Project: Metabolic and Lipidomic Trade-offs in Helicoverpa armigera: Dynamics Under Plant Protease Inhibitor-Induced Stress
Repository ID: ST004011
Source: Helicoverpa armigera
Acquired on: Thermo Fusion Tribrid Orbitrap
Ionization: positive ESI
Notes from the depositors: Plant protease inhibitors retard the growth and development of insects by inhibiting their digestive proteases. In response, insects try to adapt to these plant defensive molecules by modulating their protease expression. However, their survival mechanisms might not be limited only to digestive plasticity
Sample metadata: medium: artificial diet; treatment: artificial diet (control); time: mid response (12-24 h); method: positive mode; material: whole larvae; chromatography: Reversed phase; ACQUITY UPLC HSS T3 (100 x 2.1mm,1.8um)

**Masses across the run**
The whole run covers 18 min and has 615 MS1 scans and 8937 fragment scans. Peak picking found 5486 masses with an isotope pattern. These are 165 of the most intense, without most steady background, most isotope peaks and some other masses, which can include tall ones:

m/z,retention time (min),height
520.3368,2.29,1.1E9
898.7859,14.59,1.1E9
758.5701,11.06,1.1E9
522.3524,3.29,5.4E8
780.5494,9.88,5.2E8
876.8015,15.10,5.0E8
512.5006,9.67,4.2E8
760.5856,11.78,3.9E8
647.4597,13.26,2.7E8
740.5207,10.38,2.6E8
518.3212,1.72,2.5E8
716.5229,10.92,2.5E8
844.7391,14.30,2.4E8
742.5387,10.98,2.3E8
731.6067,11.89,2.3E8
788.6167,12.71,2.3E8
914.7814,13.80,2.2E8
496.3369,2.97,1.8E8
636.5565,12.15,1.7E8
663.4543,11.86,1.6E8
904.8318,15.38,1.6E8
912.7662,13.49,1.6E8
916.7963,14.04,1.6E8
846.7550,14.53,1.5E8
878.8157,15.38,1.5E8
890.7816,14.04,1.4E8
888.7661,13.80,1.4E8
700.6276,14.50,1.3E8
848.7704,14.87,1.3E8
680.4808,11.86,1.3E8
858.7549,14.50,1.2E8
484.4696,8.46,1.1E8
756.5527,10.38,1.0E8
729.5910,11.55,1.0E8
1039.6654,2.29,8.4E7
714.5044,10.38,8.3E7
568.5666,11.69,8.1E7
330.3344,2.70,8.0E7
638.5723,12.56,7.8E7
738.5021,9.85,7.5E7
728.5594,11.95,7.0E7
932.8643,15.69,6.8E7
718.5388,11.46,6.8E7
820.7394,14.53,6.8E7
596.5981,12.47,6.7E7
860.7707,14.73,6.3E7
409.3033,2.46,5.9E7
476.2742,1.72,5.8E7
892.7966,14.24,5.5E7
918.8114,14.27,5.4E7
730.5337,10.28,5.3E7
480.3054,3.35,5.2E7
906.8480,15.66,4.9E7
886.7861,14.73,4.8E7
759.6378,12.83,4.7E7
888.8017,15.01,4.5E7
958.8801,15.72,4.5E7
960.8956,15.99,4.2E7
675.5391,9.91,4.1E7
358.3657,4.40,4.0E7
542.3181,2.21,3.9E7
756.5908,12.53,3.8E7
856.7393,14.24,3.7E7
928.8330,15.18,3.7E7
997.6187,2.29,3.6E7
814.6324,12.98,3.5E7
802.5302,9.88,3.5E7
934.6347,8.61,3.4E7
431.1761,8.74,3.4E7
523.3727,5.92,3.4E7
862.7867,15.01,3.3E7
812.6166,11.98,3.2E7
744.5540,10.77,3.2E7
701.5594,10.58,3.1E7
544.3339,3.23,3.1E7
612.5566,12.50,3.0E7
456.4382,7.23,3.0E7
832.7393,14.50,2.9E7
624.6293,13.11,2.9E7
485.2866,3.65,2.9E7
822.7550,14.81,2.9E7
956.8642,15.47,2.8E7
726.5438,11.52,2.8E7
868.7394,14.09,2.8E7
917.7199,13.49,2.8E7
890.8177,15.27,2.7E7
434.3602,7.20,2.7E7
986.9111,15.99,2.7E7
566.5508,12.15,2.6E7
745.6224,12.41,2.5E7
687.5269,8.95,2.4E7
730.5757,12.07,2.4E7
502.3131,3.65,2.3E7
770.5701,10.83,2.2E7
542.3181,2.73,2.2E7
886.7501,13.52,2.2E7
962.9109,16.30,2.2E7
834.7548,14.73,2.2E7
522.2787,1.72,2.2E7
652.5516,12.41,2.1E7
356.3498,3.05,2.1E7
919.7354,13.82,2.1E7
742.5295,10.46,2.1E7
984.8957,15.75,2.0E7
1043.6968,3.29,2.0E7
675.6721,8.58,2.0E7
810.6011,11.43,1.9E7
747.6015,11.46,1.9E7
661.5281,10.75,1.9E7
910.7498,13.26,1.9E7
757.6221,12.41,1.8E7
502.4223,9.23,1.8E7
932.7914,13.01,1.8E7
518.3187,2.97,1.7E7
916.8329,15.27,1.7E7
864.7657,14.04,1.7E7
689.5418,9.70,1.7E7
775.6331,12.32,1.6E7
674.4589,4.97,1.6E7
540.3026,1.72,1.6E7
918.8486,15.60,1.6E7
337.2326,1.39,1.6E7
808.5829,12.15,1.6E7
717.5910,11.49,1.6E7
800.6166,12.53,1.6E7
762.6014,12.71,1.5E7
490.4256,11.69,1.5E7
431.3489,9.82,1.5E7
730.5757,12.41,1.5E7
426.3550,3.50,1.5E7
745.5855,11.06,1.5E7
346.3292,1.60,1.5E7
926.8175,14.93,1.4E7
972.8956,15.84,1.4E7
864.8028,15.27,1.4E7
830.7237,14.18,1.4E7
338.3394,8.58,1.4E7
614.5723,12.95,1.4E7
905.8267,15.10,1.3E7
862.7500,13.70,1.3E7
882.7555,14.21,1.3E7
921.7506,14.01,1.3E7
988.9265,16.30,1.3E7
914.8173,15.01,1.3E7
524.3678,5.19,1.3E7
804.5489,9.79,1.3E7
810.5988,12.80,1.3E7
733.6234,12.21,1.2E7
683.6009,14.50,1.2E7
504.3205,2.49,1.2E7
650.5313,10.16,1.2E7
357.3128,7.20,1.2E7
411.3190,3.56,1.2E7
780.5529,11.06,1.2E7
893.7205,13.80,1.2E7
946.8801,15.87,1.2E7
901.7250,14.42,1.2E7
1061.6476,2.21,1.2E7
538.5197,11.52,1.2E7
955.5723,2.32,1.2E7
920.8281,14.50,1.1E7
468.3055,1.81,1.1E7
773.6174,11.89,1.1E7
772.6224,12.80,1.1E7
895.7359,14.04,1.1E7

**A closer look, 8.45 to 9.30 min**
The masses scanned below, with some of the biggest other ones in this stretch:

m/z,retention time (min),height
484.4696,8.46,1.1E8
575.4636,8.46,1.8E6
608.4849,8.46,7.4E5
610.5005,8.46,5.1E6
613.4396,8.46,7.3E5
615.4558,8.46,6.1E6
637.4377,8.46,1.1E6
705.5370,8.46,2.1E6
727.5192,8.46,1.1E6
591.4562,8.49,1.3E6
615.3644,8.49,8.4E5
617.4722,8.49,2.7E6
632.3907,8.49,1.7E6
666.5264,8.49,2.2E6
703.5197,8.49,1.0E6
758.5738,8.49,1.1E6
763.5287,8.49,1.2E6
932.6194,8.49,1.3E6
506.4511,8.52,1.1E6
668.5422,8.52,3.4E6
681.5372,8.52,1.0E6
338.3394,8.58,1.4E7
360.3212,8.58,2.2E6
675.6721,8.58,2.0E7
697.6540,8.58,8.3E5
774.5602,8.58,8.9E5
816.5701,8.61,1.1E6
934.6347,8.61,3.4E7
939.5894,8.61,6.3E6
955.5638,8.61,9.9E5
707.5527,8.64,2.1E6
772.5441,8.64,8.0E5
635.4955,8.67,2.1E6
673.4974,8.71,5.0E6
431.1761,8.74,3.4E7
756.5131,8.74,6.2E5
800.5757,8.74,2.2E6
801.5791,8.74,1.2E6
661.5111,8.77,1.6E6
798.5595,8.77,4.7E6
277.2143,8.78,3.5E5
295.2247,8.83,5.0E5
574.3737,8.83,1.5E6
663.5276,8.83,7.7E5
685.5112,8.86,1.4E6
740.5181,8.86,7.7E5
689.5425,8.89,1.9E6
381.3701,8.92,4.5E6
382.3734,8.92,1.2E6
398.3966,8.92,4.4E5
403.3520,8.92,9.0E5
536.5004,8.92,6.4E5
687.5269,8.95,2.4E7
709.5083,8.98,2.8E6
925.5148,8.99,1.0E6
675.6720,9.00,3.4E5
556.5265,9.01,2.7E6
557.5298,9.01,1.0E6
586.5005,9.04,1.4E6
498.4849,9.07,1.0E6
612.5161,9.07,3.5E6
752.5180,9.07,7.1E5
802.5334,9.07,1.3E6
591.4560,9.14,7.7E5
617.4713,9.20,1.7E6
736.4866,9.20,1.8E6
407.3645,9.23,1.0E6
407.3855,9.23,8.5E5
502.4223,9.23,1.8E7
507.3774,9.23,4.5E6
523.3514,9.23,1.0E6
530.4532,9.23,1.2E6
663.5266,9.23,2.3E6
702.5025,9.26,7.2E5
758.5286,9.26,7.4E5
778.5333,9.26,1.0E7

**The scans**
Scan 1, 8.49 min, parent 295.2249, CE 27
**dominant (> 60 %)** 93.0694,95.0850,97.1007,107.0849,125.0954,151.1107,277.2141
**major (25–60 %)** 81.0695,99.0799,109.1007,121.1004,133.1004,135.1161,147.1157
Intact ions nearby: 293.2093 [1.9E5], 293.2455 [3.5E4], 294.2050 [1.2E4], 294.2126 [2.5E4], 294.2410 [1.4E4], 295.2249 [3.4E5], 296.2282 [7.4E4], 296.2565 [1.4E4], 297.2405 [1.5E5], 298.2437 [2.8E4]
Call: Best ion formula, uncertain: C18H31O3+.
Fragment ions:
  m/z 81.0695 C6H9+
  m/z 93.0694 C7H9+
  m/z 95.0850 C7H11+
  m/z 97.1007 C7H13+
  m/z 99.0799 C6H11O+
  m/z 107.0849 C8H11+
  m/z 109.1007 C8H13+
  m/z 121.1004 C9H13+
  m/z 125.0954 C8H13O+
  m/z 133.1004 C10H13+
  m/z 135.1161 C10H15+
  m/z 147.1157 C11H15+
  m/z 151.1107 C10H15O+
  m/z 277.2141 C18H29O2+ (H2O lost)

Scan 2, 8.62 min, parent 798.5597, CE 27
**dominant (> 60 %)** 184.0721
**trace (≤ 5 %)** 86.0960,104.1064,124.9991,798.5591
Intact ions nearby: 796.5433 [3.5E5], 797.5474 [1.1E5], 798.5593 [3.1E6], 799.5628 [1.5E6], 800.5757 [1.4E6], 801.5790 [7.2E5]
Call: Lipid PC 36:4;O (C44H80NO9P, [M+H]+); chains and positions are not fixed.
Fragment ions:
  m/z 184.0721 C5H15NO4P+
  m/z 798.5591 C44H81NO9P+ (precursor)

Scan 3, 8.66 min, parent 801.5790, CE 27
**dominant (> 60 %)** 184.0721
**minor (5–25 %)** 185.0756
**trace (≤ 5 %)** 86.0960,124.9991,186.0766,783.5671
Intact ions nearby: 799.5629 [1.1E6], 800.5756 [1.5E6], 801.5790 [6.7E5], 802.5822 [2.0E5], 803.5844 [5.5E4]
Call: Probably PC 36:3;O, C44H82NO9P, as [M+H]+. What was isolated is the M+1 isotope of that ion.

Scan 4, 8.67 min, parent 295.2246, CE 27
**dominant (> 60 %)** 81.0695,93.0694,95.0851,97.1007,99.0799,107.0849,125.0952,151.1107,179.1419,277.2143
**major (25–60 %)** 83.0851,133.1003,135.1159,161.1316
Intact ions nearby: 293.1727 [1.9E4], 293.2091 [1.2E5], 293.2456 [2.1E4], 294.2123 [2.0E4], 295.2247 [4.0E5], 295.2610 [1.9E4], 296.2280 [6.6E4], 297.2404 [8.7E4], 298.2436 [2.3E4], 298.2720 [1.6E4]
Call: Ion formula C18H31O3+; adduct and structure open.
Fragment ions:
  m/z 81.0695 C6H9+
  m/z 83.0851 C6H11+
  m/z 93.0694 C7H9+
  m/z 95.0851 C7H11+
  m/z 97.1007 C7H13+
  m/z 99.0799 C6H11O+
  m/z 107.0849 C8H11+
  m/z 125.0952 C8H13O+
  m/z 133.1003 C10H13+
  m/z 135.1159 C10H15+
  m/z 151.1107 C10H15O+
  m/z 161.1316 C12H17+
  m/z 179.1419 C12H19O+
  m/z 277.2143 C18H29O2+ (H2O lost)

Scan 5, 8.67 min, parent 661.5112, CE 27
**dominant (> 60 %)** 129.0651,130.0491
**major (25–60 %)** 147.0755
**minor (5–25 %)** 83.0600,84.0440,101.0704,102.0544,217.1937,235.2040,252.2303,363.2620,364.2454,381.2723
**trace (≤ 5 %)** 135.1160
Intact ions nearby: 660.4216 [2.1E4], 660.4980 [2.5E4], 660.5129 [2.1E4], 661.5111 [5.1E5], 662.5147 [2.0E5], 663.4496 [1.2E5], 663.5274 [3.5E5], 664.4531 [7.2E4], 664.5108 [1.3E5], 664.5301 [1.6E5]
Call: Ion C39H69N2O6+, likely [M+H]+ of C39H68N2O6; structure open.
Ranked candidates for C39H68N2O6 [M+H]+:
  CCCCCC=CCC=CCCCCCCCC(=O)OC(C=CCCCCCC)CCCCCCC(=O)NC(CCC(N)=O)C(=O)O (in silico) 9%
  CCCCCC=CCC=CC(CCCCCCC(=O)NC(CCC(N)=O)C(=O)O)OC(=O)CCCCCCCC=CCCCCCC (in silico) 6%
  none of these 85%
Fragment ions:
  m/z 83.0600 C4H7N2+
  m/z 84.0440 C4H6NO+
  m/z 101.0704 C4H9N2O+
  m/z 102.0544 C4H8NO2+
  m/z 129.0651 C5H9N2O2+
  m/z 130.0491 C5H8NO3+
  m/z 135.1160 C10H15+
  m/z 147.0755 C5H11N2O3+
  m/z 217.1937 C16H25+
  m/z 235.2040 C16H27O+
  m/z 252.2303 C16H30NO+
  m/z 363.2620 C21H35N2O3+
  m/z 364.2454 C21H34NO4+
  m/z 381.2723 C21H37N2O4+

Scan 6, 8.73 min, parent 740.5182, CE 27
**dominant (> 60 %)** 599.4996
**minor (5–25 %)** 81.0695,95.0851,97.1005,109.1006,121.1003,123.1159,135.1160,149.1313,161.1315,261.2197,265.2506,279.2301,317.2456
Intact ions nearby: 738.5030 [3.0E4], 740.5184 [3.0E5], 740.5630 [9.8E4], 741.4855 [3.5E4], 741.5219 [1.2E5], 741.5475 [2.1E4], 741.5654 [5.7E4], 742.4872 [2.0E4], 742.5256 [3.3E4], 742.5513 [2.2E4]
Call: PE 36:4, C41H74NO8P, [M+H]+; phosphatidylethanolamine by its class-specific fragments.
Fragment ions:
  m/z 81.0695 C6H9+
  m/z 95.0851 C7H11+
  m/z 97.1005 C7H13+
  m/z 109.1006 C8H13+
  m/z 121.1003 C9H13+
  m/z 123.1159 C9H15+
  m/z 135.1160 C10H15+
  m/z 149.1313 C11H17+
  m/z 161.1315 C12H17+
  m/z 261.2197 C18H29O+
  m/z 265.2506 C18H33O+
  m/z 279.2301 C18H31O2+
  m/z 317.2456 C21H33O2+
  m/z 599.4996 C39H67O4+

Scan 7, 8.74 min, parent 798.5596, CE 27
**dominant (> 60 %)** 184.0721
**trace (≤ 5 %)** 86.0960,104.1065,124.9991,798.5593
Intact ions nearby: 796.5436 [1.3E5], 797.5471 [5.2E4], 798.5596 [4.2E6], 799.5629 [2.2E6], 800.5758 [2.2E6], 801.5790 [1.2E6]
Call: Lipid PC 36:4;O (C44H80NO9P, [M+H]+); chains and positions are not fixed.
Fragment ions:
  m/z 184.0721 C5H15NO4P+
  m/z 798.5593 C44H81NO9P+ (precursor)

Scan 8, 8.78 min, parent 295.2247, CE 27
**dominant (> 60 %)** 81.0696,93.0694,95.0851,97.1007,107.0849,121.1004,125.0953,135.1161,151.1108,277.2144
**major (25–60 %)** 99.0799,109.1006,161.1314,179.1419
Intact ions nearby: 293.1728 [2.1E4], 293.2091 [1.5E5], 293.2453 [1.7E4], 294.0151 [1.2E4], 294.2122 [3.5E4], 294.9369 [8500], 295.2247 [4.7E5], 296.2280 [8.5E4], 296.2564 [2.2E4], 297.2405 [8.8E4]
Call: Ion formula C18H31O3+; adduct and structure open.
Fragment ions:
  m/z 81.0696 C6H9+
  m/z 93.0694 C7H9+
  m/z 95.0851 C7H11+
  m/z 97.1007 C7H13+
  m/z 99.0799 C6H11O+
  m/z 107.0849 C8H11+
  m/z 109.1006 C8H13+
  m/z 121.1004 C9H13+
  m/z 125.0953 C8H13O+
  m/z 135.1161 C10H15+
  m/z 151.1108 C10H15O+
  m/z 161.1314 C12H17+
  m/z 179.1419 C12H19O+
  m/z 277.2144 C18H29O2+ (H2O lost)

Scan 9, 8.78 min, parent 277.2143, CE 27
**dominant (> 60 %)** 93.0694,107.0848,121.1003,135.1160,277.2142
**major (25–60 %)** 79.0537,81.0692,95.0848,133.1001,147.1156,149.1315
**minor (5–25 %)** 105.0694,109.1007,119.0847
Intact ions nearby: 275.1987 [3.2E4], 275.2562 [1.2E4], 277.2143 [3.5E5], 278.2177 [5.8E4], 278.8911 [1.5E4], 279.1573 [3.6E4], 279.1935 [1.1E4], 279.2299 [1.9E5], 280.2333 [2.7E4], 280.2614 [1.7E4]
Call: Ion formula C18H29O2+; adduct and structure open. Possibly formed in the source.
Fragment ions:
  m/z 79.0537 C6H7+
  m/z 81.0692 C6H9+
  m/z 93.0694 C7H9+
  m/z 95.0848 C7H11+
  m/z 105.0694 C8H9+
  m/z 107.0848 C8H11+
  m/z 109.1007 C8H13+
  m/z 119.0847 C9H11+
  m/z 121.1003 C9H13+
  m/z 133.1001 C10H13+
  m/z 135.1160 C10H15+
  m/z 147.1156 C11H15+
  m/z 149.1315 C11H17+
  m/z 277.2142 C18H29O2+ (precursor)

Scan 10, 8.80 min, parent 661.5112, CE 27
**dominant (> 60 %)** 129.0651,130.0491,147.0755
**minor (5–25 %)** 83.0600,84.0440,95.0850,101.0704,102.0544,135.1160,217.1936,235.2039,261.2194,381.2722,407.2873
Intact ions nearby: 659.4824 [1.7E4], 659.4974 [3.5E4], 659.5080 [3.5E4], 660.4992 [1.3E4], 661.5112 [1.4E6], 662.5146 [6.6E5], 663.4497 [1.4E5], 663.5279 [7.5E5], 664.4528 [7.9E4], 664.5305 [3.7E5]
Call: Ion C39H69N2O6+, likely [M+H]+ of C39H68N2O6; structure open.
Ranked candidates for C39H68N2O6 [M+H]+:
  CCCCCC=CCC=CCCCCCCCC(=O)OC(C=CCCCCCC)CCCCCCC(=O)NC(CCC(N)=O)C(=O)O (in silico) 9%
  CCCCCC=CCC=CC(CCCCCCC(=O)NC(CCC(N)=O)C(=O)O)OC(=O)CCCCCCCC=CCCCCCC (in silico) 6%
  none of these 85%
Fragment ions:
  m/z 83.0600 C4H7N2+
  m/z 84.0440 C4H6NO+
  m/z 95.0850 C7H11+
  m/z 101.0704 C4H9N2O+
  m/z 102.0544 C4H8NO2+
  m/z 129.0651 C5H9N2O2+
  m/z 130.0491 C5H8NO3+
  m/z 135.1160 C10H15+
  m/z 147.0755 C5H11N2O3+
  m/z 217.1936 C16H25+
  m/z 235.2039 C16H27O+
  m/z 261.2194 C18H29O+
  m/z 381.2722 C21H37N2O4+
  m/z 407.2873 C23H39N2O4+

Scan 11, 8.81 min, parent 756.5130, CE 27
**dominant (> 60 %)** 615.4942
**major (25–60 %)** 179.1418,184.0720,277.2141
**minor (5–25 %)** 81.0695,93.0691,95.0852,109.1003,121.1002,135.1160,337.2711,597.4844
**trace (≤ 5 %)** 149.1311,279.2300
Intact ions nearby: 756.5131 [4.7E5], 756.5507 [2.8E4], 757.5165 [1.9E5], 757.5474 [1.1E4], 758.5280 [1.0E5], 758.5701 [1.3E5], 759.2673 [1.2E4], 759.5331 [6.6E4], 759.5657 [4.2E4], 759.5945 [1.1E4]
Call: Ion formula C41H75NO9P+; adduct and structure open.
Fragment ions:
  m/z 81.0695 C6H9+
  m/z 93.0691 C7H9+
  m/z 95.0852 C7H11+
  m/z 109.1003 C8H13+
  m/z 121.1002 C9H13+
  m/z 135.1160 C10H15+
  m/z 149.1311 C11H17+
  m/z 179.1418 C12H19O+
  m/z 184.0720 C5H15NO4P+
  m/z 277.2141 C18H29O2+
  m/z 279.2300 C18H31O2+
  m/z 337.2711 C21H37O3+
  m/z 615.4942 C39H67O5+

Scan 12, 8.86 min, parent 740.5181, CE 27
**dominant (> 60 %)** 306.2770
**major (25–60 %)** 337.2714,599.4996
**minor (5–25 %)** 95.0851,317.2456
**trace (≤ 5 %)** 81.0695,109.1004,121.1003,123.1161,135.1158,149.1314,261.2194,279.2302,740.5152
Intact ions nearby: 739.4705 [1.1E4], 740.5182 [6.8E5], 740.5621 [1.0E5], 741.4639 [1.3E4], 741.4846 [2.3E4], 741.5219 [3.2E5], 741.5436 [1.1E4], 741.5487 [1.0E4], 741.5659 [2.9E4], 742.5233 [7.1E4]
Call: Ion C41H75NO8P+, likely [M+H]+ of C41H74NO8P; structure open.
Fragment ions:
  m/z 95.0851 C7H11+
  m/z 306.2770 C20H36NO+
  m/z 317.2456 C21H33O2+
  m/z 337.2714 C21H37O3+
  m/z 599.4996 C39H67O4+
  m/z 740.5152 C41H75NO8P+ (precursor)

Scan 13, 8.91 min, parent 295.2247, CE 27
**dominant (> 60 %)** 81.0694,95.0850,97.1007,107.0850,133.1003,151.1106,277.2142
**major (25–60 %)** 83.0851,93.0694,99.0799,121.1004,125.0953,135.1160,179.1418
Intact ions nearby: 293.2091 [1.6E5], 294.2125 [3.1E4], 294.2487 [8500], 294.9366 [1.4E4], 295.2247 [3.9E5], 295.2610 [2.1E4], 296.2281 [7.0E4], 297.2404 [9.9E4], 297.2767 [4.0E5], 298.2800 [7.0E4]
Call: Ion formula C18H31O3+; adduct and structure open. Likely class: Fatty Acyls.
Fragment ions:
  m/z 81.0694 C6H9+
  m/z 83.0851 C6H11+
  m/z 93.0694 C7H9+
  m/z 95.0850 C7H11+
  m/z 97.1007 C7H13+
  m/z 99.0799 C6H11O+
  m/z 107.0850 C8H11+
  m/z 121.1004 C9H13+
  m/z 125.0953 C8H13O+
  m/z 133.1003 C10H13+
  m/z 135.1160 C10H15+
  m/z 151.1106 C10H15O+
  m/z 179.1418 C12H19O+
  m/z 277.2142 C18H29O2+ (H2O lost)

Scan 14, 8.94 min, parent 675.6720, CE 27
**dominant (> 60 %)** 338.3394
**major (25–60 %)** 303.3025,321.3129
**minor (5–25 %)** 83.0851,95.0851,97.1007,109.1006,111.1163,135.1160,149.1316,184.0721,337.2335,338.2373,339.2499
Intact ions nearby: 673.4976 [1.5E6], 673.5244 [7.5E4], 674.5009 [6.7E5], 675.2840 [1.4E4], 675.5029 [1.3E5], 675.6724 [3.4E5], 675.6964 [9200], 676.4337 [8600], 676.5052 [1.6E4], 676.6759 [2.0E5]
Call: Ion formula C44H87N2O2+; adduct and structure open.
Fragment ions:
  m/z 83.0851 C6H11+
  m/z 95.0851 C7H11+
  m/z 97.1007 C7H13+
  m/z 109.1006 C8H13+
  m/z 111.1163 C8H15+
  m/z 135.1160 C10H15+
  m/z 149.1316 C11H17+
  m/z 303.3025 C22H39+
  m/z 321.3129 C22H41O+
  m/z 338.3394 C22H44NO+

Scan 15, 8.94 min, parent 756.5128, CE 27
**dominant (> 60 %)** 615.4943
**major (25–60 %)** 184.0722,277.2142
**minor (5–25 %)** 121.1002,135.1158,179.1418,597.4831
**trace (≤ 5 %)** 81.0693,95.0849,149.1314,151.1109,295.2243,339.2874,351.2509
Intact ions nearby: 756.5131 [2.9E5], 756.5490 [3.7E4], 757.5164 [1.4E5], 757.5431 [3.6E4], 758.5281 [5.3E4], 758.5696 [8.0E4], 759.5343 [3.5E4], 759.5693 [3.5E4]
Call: Ion formula C41H75NO9P+; adduct and structure open.
Fragment ions:
  m/z 121.1002 C9H13+
  m/z 135.1158 C10H15+
  m/z 151.1109 C10H15O+
  m/z 179.1418 C12H19O+
  m/z 184.0722 C5H15NO4P+
  m/z 277.2142 C18H29O2+
  m/z 351.2509 C21H35O4+
  m/z 615.4943 C39H67O5+

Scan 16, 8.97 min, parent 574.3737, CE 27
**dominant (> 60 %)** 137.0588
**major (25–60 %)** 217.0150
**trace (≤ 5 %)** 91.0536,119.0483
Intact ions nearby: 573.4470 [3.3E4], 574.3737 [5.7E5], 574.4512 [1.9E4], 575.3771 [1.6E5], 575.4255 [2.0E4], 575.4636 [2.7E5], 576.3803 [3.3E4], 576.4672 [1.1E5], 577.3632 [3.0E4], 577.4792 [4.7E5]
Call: Ion C30H56NO7S+, likely [M+NH4]+ of C30H52O7S; structure open.
Ranked candidates for C30H52O7S [M+NH4]+:
  CCCCCCCCCCCCCCCCCCCCCC(=O)OCCc1ccc(O)c(OS(=O)(=O)O)c1 (in silico) 12%
  CCCCCCCCCCCCCCCCCCCCCC(=O)OCCc1ccc(OS(=O)(=O)O)c(O)c1 (in silico) 6%
  none of these 82%
Fragment ions:
  m/z 137.0588 C8H9O2+
  m/z 217.0150 C8H9O5S+

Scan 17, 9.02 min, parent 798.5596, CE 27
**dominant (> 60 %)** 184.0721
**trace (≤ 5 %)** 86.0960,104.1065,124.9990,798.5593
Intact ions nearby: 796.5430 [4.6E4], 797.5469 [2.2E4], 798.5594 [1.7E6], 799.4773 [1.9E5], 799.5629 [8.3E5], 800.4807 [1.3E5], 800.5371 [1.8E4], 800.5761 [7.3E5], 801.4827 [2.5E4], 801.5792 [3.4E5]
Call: Lipid PC 36:4;O (C44H80NO9P, [M+H]+); chains and positions are not fixed.
Fragment ions:
  m/z 184.0721 C5H15NO4P+
  m/z 798.5593 C44H81NO9P+ (precursor)

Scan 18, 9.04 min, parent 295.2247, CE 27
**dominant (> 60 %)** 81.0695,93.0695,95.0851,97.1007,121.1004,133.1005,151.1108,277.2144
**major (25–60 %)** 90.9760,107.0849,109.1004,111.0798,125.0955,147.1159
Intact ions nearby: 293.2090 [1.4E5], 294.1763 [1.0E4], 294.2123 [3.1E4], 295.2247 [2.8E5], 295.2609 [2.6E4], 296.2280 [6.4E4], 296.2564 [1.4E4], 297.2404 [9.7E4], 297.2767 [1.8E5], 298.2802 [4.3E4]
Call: Best ion formula, uncertain: C18H31O3+.
Fragment ions:
  m/z 81.0695 C6H9+
  m/z 93.0695 C7H9+
  m/z 95.0851 C7H11+
  m/z 97.1007 C7H13+
  m/z 107.0849 C8H11+
  m/z 109.1004 C8H13+
  m/z 111.0798 C7H11O+
  m/z 121.1004 C9H13+
  m/z 125.0955 C8H13O+
  m/z 133.1005 C10H13+
  m/z 147.1159 C11H15+
  m/z 151.1108 C10H15O+
  m/z 277.2144 C18H29O2+ (H2O lost)

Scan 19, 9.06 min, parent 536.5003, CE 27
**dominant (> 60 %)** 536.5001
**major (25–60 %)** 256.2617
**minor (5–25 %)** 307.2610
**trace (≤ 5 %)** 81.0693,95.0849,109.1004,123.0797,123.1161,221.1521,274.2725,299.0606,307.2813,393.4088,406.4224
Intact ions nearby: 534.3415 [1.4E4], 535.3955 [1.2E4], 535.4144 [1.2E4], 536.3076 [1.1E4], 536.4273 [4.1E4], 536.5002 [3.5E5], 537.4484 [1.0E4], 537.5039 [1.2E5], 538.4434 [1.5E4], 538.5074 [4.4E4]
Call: Ion formula C34H66NO3+; adduct and structure open.
Ranked candidates for C34H65NO3 [M+H]+:
  CCCCCC=CCC=CCCCCCCCC(=O)OCCN(CCO)CCCCCCCCCCCC (in silico) 16%
  none of these 84%
Fragment ions:
  m/z 81.0693 C6H9+
  m/z 95.0849 C7H11+
  m/z 256.2617 C16H34NO+
  m/z 307.2610 C20H35O2+
  m/z 536.5001 C34H66NO3+ (precursor)

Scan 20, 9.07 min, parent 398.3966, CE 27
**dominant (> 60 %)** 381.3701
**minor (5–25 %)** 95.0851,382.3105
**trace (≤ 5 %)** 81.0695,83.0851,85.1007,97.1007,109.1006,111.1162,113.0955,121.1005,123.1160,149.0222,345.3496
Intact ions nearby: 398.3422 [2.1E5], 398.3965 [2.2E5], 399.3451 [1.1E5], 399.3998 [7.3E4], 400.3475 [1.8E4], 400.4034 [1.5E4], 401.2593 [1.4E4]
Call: Ion formula C25H52NO2+; adduct and structure open.
Ranked candidates for C25H48O2 [M+NH4]+:
  CCC(=O)CCCCCCCCCCCCCCCCCCCCC(C)=O (in silico) 7%
  4,6-Pentacosanedione, CCCCCCCCCCCCCCCCCCCC(=O)CC(=O)CCC 6%
  6,8-Pentacosanedione, CCCCCCCCCCCCCCCCCC(=O)CC(=O)CCCCC 5%
  none of these 82%
Fragment ions:
  m/z 95.0851 C7H11+
  m/z 381.3701 C25H49O2+ (NH3 lost)

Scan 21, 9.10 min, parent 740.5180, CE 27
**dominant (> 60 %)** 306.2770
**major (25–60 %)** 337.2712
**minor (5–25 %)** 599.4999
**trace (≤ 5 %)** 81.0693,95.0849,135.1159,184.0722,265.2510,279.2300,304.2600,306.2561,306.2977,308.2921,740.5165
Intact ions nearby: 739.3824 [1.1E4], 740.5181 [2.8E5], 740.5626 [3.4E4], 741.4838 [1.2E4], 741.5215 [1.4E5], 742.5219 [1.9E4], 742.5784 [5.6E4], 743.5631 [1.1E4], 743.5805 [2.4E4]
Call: Tentatively LNAPE 18:2/N-18:2, CCCCCC=CCC=CCCCCCCCC(=O)NCCOP(=O)(O)OCC(O)COC(=O)CCCCCCCC=CCC=CCCCCC or a related isomer (C41H74NO8P, [M+H]+).
Fragment ions:
  m/z 306.2770 C20H36NO+
  m/z 308.2921 C20H38NO+
  m/z 337.2712 C21H37O3+
  m/z 599.4999 C39H67O4+
  m/z 740.5165 C41H75NO8P+ (precursor)

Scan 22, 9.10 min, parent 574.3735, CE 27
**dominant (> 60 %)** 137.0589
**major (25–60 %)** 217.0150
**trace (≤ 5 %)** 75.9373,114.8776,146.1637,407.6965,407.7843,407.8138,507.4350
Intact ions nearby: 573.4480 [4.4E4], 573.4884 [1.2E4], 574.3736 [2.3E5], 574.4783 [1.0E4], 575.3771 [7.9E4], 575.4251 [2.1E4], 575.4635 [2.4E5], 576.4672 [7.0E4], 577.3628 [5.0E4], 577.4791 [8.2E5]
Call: Ion C30H56NO7S+, likely [M+NH4]+ of C30H52O7S; structure open. A better scan would help confirm this.
Ranked candidates for C30H52O7S [M+NH4]+:
  CCCCCCCCCCCCCCCCCCCCCC(=O)OCCc1ccc(O)c(OS(=O)(=O)O)c1 (in silico) 11%
  CCCCCCCCCCCCCCCCCCCCCC(=O)OCCc1ccc(OS(=O)(=O)O)c(O)c1 (in silico) 5%
  none of these 84%
Fragment ions:
  m/z 137.0589 C8H9O2+
  m/z 217.0150 C8H9O5S+

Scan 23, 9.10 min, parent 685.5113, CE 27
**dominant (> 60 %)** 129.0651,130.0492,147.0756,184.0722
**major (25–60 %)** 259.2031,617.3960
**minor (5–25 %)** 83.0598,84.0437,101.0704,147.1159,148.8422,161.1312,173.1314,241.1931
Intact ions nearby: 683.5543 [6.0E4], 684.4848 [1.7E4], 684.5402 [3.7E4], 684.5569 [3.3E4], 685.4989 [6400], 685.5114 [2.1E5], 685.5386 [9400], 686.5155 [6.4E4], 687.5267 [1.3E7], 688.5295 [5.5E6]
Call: Small ions: 173.1314 C13H17+, 161.1312 C12H17+, 147.1159 C11H15+, 130.0492 C5H8NO3+, 101.0704 C4H9N2O+, 84.0437 C4H6NO+, 83.0598 C4H7N2+. No confident formula. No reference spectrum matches.

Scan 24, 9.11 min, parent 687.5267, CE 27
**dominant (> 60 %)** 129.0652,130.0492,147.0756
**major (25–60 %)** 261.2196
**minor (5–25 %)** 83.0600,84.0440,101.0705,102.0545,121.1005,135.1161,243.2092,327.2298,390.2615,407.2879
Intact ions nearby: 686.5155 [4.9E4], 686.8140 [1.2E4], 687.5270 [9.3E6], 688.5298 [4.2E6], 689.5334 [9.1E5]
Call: Tentatively CCCCCC=CCC=CCCCCCCCC(=O)OC(C)CCCC=CCC=CCCCCCCCC(=O)NC(CCC(N)=O)C(=O)O or a related isomer (C41H70N2O6, [M+H]+). Likely class: Carboxylic acids and derivatives.
Ranked candidates for C41H70N2O6 [M+H]+:
  CCCCCC=CCC=CCCCCCCCC(=O)OC(C)CCCC=CCC=CCCCCCCCC(=O)NC(CCC(N)=O)C(=O)O 29%
  CCCCCC=CCC=CCCCCCCCC(=O)OC(C=CCC=CCCCCC)CCCCCCC(=O)NC(CCC(N)=O)C(=O)O (in silico) 4%
  none of these 67%
Fragment ions:
  m/z 83.0600 C4H7N2+
  m/z 84.0440 C4H6NO+
  m/z 101.0705 C4H9N2O+
  m/z 102.0545 C4H8NO2+
  m/z 121.1005 C9H13+
  m/z 129.0652 C5H9N2O2+
  m/z 130.0492 C5H8NO3+
  m/z 135.1161 C10H15+
  m/z 147.0756 C5H11N2O3+
  m/z 243.2092 C18H27+
  m/z 261.2196 C18H29O+
  m/z 327.2298 C22H31O2+
  m/z 390.2615 C23H36NO4+
  m/z 407.2879 C23H39N2O4+

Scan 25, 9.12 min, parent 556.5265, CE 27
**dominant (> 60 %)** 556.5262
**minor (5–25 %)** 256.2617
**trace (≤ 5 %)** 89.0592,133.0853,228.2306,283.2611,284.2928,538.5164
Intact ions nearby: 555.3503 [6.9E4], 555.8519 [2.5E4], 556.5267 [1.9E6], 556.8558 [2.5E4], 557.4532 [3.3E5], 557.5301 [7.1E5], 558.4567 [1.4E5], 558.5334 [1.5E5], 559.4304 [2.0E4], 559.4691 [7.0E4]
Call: Ion formula C34H70NO4+; adduct and structure open.
Fragment ions:
  m/z 228.2306 C14H30NO+
  m/z 256.2617 C16H34NO+
  m/z 283.2611 C18H35O2+
  m/z 284.2928 C18H38NO+
  m/z 538.5164 C34H68NO3+ (H2O lost)
  m/z 556.5262 C34H70NO4+ (precursor)

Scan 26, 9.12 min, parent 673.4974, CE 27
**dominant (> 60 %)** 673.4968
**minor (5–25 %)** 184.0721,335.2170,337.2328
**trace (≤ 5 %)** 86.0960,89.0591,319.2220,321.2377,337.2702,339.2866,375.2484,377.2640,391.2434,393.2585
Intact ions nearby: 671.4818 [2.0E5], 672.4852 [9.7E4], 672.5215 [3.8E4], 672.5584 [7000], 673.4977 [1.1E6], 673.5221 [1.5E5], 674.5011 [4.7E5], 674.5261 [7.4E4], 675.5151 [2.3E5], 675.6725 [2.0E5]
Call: Formula candidates: C39H70NaO7+, score 0.11. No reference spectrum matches.

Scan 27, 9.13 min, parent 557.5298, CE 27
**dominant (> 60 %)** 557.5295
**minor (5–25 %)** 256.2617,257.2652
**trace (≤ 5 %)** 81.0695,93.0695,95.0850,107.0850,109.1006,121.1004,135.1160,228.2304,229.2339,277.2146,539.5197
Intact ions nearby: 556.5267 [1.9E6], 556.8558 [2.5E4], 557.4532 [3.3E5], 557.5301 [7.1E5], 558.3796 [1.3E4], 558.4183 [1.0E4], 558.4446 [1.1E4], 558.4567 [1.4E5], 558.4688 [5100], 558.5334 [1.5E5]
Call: Tentatively the lipid Cer 34:0;O3 (C34H69NO4, [M+H]+). What was isolated is the M+1 isotope of that ion.

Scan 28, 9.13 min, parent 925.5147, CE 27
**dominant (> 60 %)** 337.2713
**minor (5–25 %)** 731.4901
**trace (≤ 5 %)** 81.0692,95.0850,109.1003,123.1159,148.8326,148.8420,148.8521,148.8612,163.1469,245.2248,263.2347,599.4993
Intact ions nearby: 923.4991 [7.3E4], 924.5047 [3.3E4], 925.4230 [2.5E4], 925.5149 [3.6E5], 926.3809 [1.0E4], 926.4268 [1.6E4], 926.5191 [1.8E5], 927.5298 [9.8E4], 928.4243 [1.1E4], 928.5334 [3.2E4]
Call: [M+H]+ of C45H82O15P2; probably DLCL 36:4, CCCCCC=CC=CCCCCCCCCC(=O)OCC(O)COP(=O)(O)OCC(O)COP(=O)(O)OCC(O)COC(=O)CCCCCCCCC=CC=CCCCCC or a near isomer.
Ranked candidates for C45H82O15P2 [M+H]+:
  DLCL 36:4, CCCCCC=CC=CCCCCCCCCC(=O)OCC(O)COP(=O)(O)OCC(O)COP(=O)(O)OCC(O)COC(=O)CCCCCCCCC=CC=CCCCCC 38%
  none of these 62%
Fragment ions:
  m/z 81.0692 C6H9+
  m/z 95.0850 C7H11+
  m/z 337.2713 C21H37O3+
  m/z 599.4993 C39H67O4+

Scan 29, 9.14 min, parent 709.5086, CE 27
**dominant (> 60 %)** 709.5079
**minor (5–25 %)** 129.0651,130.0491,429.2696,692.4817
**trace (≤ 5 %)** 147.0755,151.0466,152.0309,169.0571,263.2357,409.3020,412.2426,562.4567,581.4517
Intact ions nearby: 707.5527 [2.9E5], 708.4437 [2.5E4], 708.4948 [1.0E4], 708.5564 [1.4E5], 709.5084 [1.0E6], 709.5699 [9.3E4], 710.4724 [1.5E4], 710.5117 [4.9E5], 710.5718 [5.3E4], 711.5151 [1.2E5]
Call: Comes out with scan 24, and together they fit one molecule, C41H70N2O6, as [M+H]+ there and [M+Na]+ here. That would make the ion C41H70N2NaO6+.
Ranked candidates for C41H70N2O6 [M+Na]+:
  CCCCCC=CCC=CCCCCCCCC(=O)OC(C)CCCC=CCC=CCCCCCCCC(=O)NC(CCC(N)=O)C(=O)O 35%
  none of these 65%
Fragment ions:
  m/z 129.0651 C5H9N2O2+
  m/z 130.0491 C5H8NO3+
  m/z 147.0755 C5H11N2O3+
  m/z 151.0466 C5H8N2NaO2+
  m/z 152.0309 C5H7NNaO3+
  m/z 169.0571 C5H10N2NaO3+
  m/z 263.2357 C18H31O+
  m/z 412.2426 C23H35NNaO4+
  m/z 692.4817 C41H67NNaO6+ (NH3 lost)
  m/z 709.5079 C41H70N2NaO6+ (precursor)

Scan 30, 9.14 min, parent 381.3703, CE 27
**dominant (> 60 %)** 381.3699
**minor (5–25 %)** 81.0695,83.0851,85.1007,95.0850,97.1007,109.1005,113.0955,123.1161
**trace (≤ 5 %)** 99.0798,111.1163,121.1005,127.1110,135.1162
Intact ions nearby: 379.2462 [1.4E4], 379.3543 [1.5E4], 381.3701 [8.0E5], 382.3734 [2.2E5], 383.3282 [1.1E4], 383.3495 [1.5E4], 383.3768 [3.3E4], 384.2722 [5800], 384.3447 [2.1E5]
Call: Appears at about the same time as scan 20, and the two masses fit one molecule, C25H48O2, as [M+NH4]+ there and [M+H]+ here. The ion is then C25H49O2+.
Fragment ions:
  m/z 81.0695 C6H9+
  m/z 83.0851 C6H11+
  m/z 85.1007 C6H13+
  m/z 95.0850 C7H11+
  m/z 97.1007 C7H13+
  m/z 99.0798 C6H11O+
  m/z 109.1005 C8H13+
  m/z 111.1163 C8H15+
  m/z 113.0955 C7H13O+
  m/z 121.1005 C9H13+
  m/z 123.1161 C9H15+
  m/z 127.1110 C8H15O+
  m/z 135.1162 C10H15+
  m/z 381.3699 C25H49O2+ (precursor)

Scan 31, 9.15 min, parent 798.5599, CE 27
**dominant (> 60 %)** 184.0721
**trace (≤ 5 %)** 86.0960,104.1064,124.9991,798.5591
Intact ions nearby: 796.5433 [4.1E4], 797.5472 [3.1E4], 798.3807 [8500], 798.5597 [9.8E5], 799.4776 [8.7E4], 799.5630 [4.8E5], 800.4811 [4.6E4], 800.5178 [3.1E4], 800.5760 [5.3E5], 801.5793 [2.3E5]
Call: Lipid PC 36:4;O (C44H80NO9P, [M+H]+); chains and positions are not fixed.
Fragment ions:
  m/z 184.0721 C5H15NO4P+
  m/z 798.5591 C44H81NO9P+ (precursor)

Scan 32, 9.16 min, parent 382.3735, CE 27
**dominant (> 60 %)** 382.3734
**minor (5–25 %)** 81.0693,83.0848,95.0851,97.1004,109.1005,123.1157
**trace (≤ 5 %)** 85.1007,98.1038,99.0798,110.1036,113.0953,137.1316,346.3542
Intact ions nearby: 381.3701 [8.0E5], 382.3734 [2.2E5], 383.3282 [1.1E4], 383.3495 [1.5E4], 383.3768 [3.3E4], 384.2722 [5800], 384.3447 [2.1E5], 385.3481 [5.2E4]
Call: Ion C25H49O2+, likely [M+H]+ of C25H48O2; structure open. What was isolated is the M+1 isotope of that ion.

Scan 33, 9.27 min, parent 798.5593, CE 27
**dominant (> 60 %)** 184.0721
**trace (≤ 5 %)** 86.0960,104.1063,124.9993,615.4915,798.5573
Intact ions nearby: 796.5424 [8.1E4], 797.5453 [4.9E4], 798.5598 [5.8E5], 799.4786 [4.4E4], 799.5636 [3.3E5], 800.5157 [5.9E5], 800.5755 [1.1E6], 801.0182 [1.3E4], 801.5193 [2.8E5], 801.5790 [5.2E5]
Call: Lipid PC 36:4;O (C44H80NO9P, [M+H]+); chains and positions are not fixed.
Fragment ions:
  m/z 184.0721 C5H15NO4P+
  m/z 798.5573 C44H81NO9P+ (precursor)

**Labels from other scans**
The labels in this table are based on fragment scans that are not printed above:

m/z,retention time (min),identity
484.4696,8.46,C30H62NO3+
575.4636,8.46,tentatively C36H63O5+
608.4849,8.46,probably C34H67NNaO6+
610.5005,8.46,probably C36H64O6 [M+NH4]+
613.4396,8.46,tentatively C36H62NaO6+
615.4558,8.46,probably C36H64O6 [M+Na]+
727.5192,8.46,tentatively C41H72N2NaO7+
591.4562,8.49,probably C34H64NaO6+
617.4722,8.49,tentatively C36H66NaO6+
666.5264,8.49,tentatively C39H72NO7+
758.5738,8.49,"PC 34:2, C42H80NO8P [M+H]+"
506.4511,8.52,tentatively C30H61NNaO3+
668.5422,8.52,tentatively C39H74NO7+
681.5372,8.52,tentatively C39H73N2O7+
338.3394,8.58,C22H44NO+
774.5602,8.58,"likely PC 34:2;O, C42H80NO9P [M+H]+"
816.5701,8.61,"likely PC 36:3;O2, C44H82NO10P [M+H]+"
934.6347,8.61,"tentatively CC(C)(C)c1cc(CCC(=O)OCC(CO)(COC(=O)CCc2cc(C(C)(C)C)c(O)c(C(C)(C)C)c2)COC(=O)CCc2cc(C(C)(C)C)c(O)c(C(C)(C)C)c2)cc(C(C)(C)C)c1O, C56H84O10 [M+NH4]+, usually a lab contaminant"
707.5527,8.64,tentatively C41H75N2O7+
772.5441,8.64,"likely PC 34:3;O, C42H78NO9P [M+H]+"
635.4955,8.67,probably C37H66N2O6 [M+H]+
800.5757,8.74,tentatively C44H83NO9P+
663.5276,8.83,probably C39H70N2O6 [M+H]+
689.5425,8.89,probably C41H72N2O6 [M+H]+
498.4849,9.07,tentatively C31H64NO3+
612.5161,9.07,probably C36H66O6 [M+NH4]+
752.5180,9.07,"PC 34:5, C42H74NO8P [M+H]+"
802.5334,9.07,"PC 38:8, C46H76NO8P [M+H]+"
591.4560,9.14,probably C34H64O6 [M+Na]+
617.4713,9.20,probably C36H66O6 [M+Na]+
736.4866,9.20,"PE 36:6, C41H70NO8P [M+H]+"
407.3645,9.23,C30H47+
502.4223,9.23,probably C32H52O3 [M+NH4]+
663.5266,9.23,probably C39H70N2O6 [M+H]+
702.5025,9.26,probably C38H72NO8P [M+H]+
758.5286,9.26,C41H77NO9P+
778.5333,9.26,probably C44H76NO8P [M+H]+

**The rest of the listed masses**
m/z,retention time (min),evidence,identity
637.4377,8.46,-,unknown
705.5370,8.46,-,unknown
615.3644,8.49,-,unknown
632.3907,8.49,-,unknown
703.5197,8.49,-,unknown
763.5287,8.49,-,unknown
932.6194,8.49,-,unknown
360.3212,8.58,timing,probably [M+Na]+ of the molecule that gives 338.3394 (C22H43NO)
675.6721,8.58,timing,probably [2M+H]+ of the molecule that gives 338.3394 (C22H43NO)
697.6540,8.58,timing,probably [2M+Na]+ of the molecule that gives 338.3394 (C22H43NO)
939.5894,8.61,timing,"probably [M+Na]+ of the molecule that gives 934.6347 (C56H84O10), usually a lab contaminant"
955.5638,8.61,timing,"probably [M+K]+ of the molecule that gives 934.6347 (C56H84O10), usually a lab contaminant"
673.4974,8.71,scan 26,unknown
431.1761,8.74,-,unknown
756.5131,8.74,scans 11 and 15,C41H75NO9P+
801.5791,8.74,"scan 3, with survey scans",probably an isotope peak of 800.5757
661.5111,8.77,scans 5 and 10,probably C39H68N2O6 [M+H]+
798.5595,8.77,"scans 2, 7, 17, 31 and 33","PC 36:4;O, C44H80NO9P [M+H]+"
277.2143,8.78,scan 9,C18H29O2+
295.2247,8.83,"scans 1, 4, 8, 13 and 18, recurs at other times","tentatively C18H31O3+ (perhaps background, or a peak's tail)"
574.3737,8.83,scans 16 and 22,probably C30H52O7S [M+NH4]+
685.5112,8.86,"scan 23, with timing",probably [M+Na]+ of the molecule that gives 663.5276 (C39H70N2O6)
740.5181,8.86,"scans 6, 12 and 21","PE 36:4, C41H74NO8P [M+H]+"
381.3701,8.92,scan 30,probably C25H48O2 [M+H]+
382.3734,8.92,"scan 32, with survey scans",probably an isotope peak of 381.3701
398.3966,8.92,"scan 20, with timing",probably [M+NH4]+ of the molecule that gives 381.3701 (C25H48O2)
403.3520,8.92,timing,probably [M+Na]+ of the molecule that gives 381.3701 (C25H48O2)
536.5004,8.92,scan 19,C34H66NO3+
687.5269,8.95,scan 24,"tentatively CCCCCC=CCC=CCCCCCCCC(=O)OC(C)CCCC=CCC=CCCCCCCCC(=O)NC(CCC(N)=O)C(=O)O or an isomer, C41H70N2O6 [M+H]+"
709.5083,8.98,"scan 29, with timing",probably [M+Na]+ of the molecule that gives 687.5269 (C41H70N2O6)
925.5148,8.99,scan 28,"likely DLCL 36:4 or an isomer, C45H82O15P2 [M+H]+"
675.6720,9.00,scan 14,C44H87N2O2+
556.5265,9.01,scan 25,C34H70NO4+
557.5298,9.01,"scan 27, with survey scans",probably an isotope peak of 556.5265
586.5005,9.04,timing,probably [M+NH4]+ of the molecule that gives 591.4560 (C34H64O6)
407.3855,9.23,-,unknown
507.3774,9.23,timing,probably [M+Na]+ of the molecule that gives 502.4223 (C32H52O3)
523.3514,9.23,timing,probably [M+K]+ of the molecule that gives 502.4223 (C32H52O3)
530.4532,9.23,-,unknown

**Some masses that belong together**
- At 8.58 min, 4 masses probably come from one molecule, C22H43NO: 338.3394 [M+H]+, 360.3212 [M+Na]+, 675.6721 [2M+H]+ and 697.6540 [2M+Na]+.
- At 8.61 min, 3 masses probably come from one molecule, tentatively CC(C)(C)c1cc(CCC(=O)OCC(CO)(COC(=O)CCc2cc(C(C)(C)C)c(O)c(C(C)(C)C)c2)COC(=O)CCc2cc(C(C)(C)C)c(O)c(C(C)(C)C)c2)cc(C(C)(C)C)c1O (C56H84O10), usually a lab contaminant: 934.6347 [M+NH4]+, 939.5894 [M+Na]+ and 955.5638 [M+K]+.
- At 8.83 min, 2 masses probably come from one molecule, C39H70N2O6: 663.5276 [M+H]+ and 685.5112 [M+Na]+.
- At 8.92 min, 3 masses probably come from one molecule, C25H48O2: 381.3701 [M+H]+, 403.3520 [M+Na]+ and 398.3966 [M+NH4]+.
- At 8.95 min, 2 masses probably come from one molecule, tentatively CCCCCC=CCC=CCCCCCCCC(=O)OC(C)CCCC=CCC=CCCCCCCCC(=O)NC(CCC(N)=O)C(=O)O or an isomer (C41H70N2O6): 687.5269 [M+H]+ and 709.5083 [M+Na]+.
- At 9.14 min, 2 masses probably come from one molecule, C34H64O6: 591.4560 [M+Na]+ and 586.5005 [M+NH4]+.
- At 9.23 min, 3 masses probably come from one molecule, C32H52O3: 502.4223 [M+NH4]+, 507.3774 [M+Na]+ and 523.3514 [M+K]+.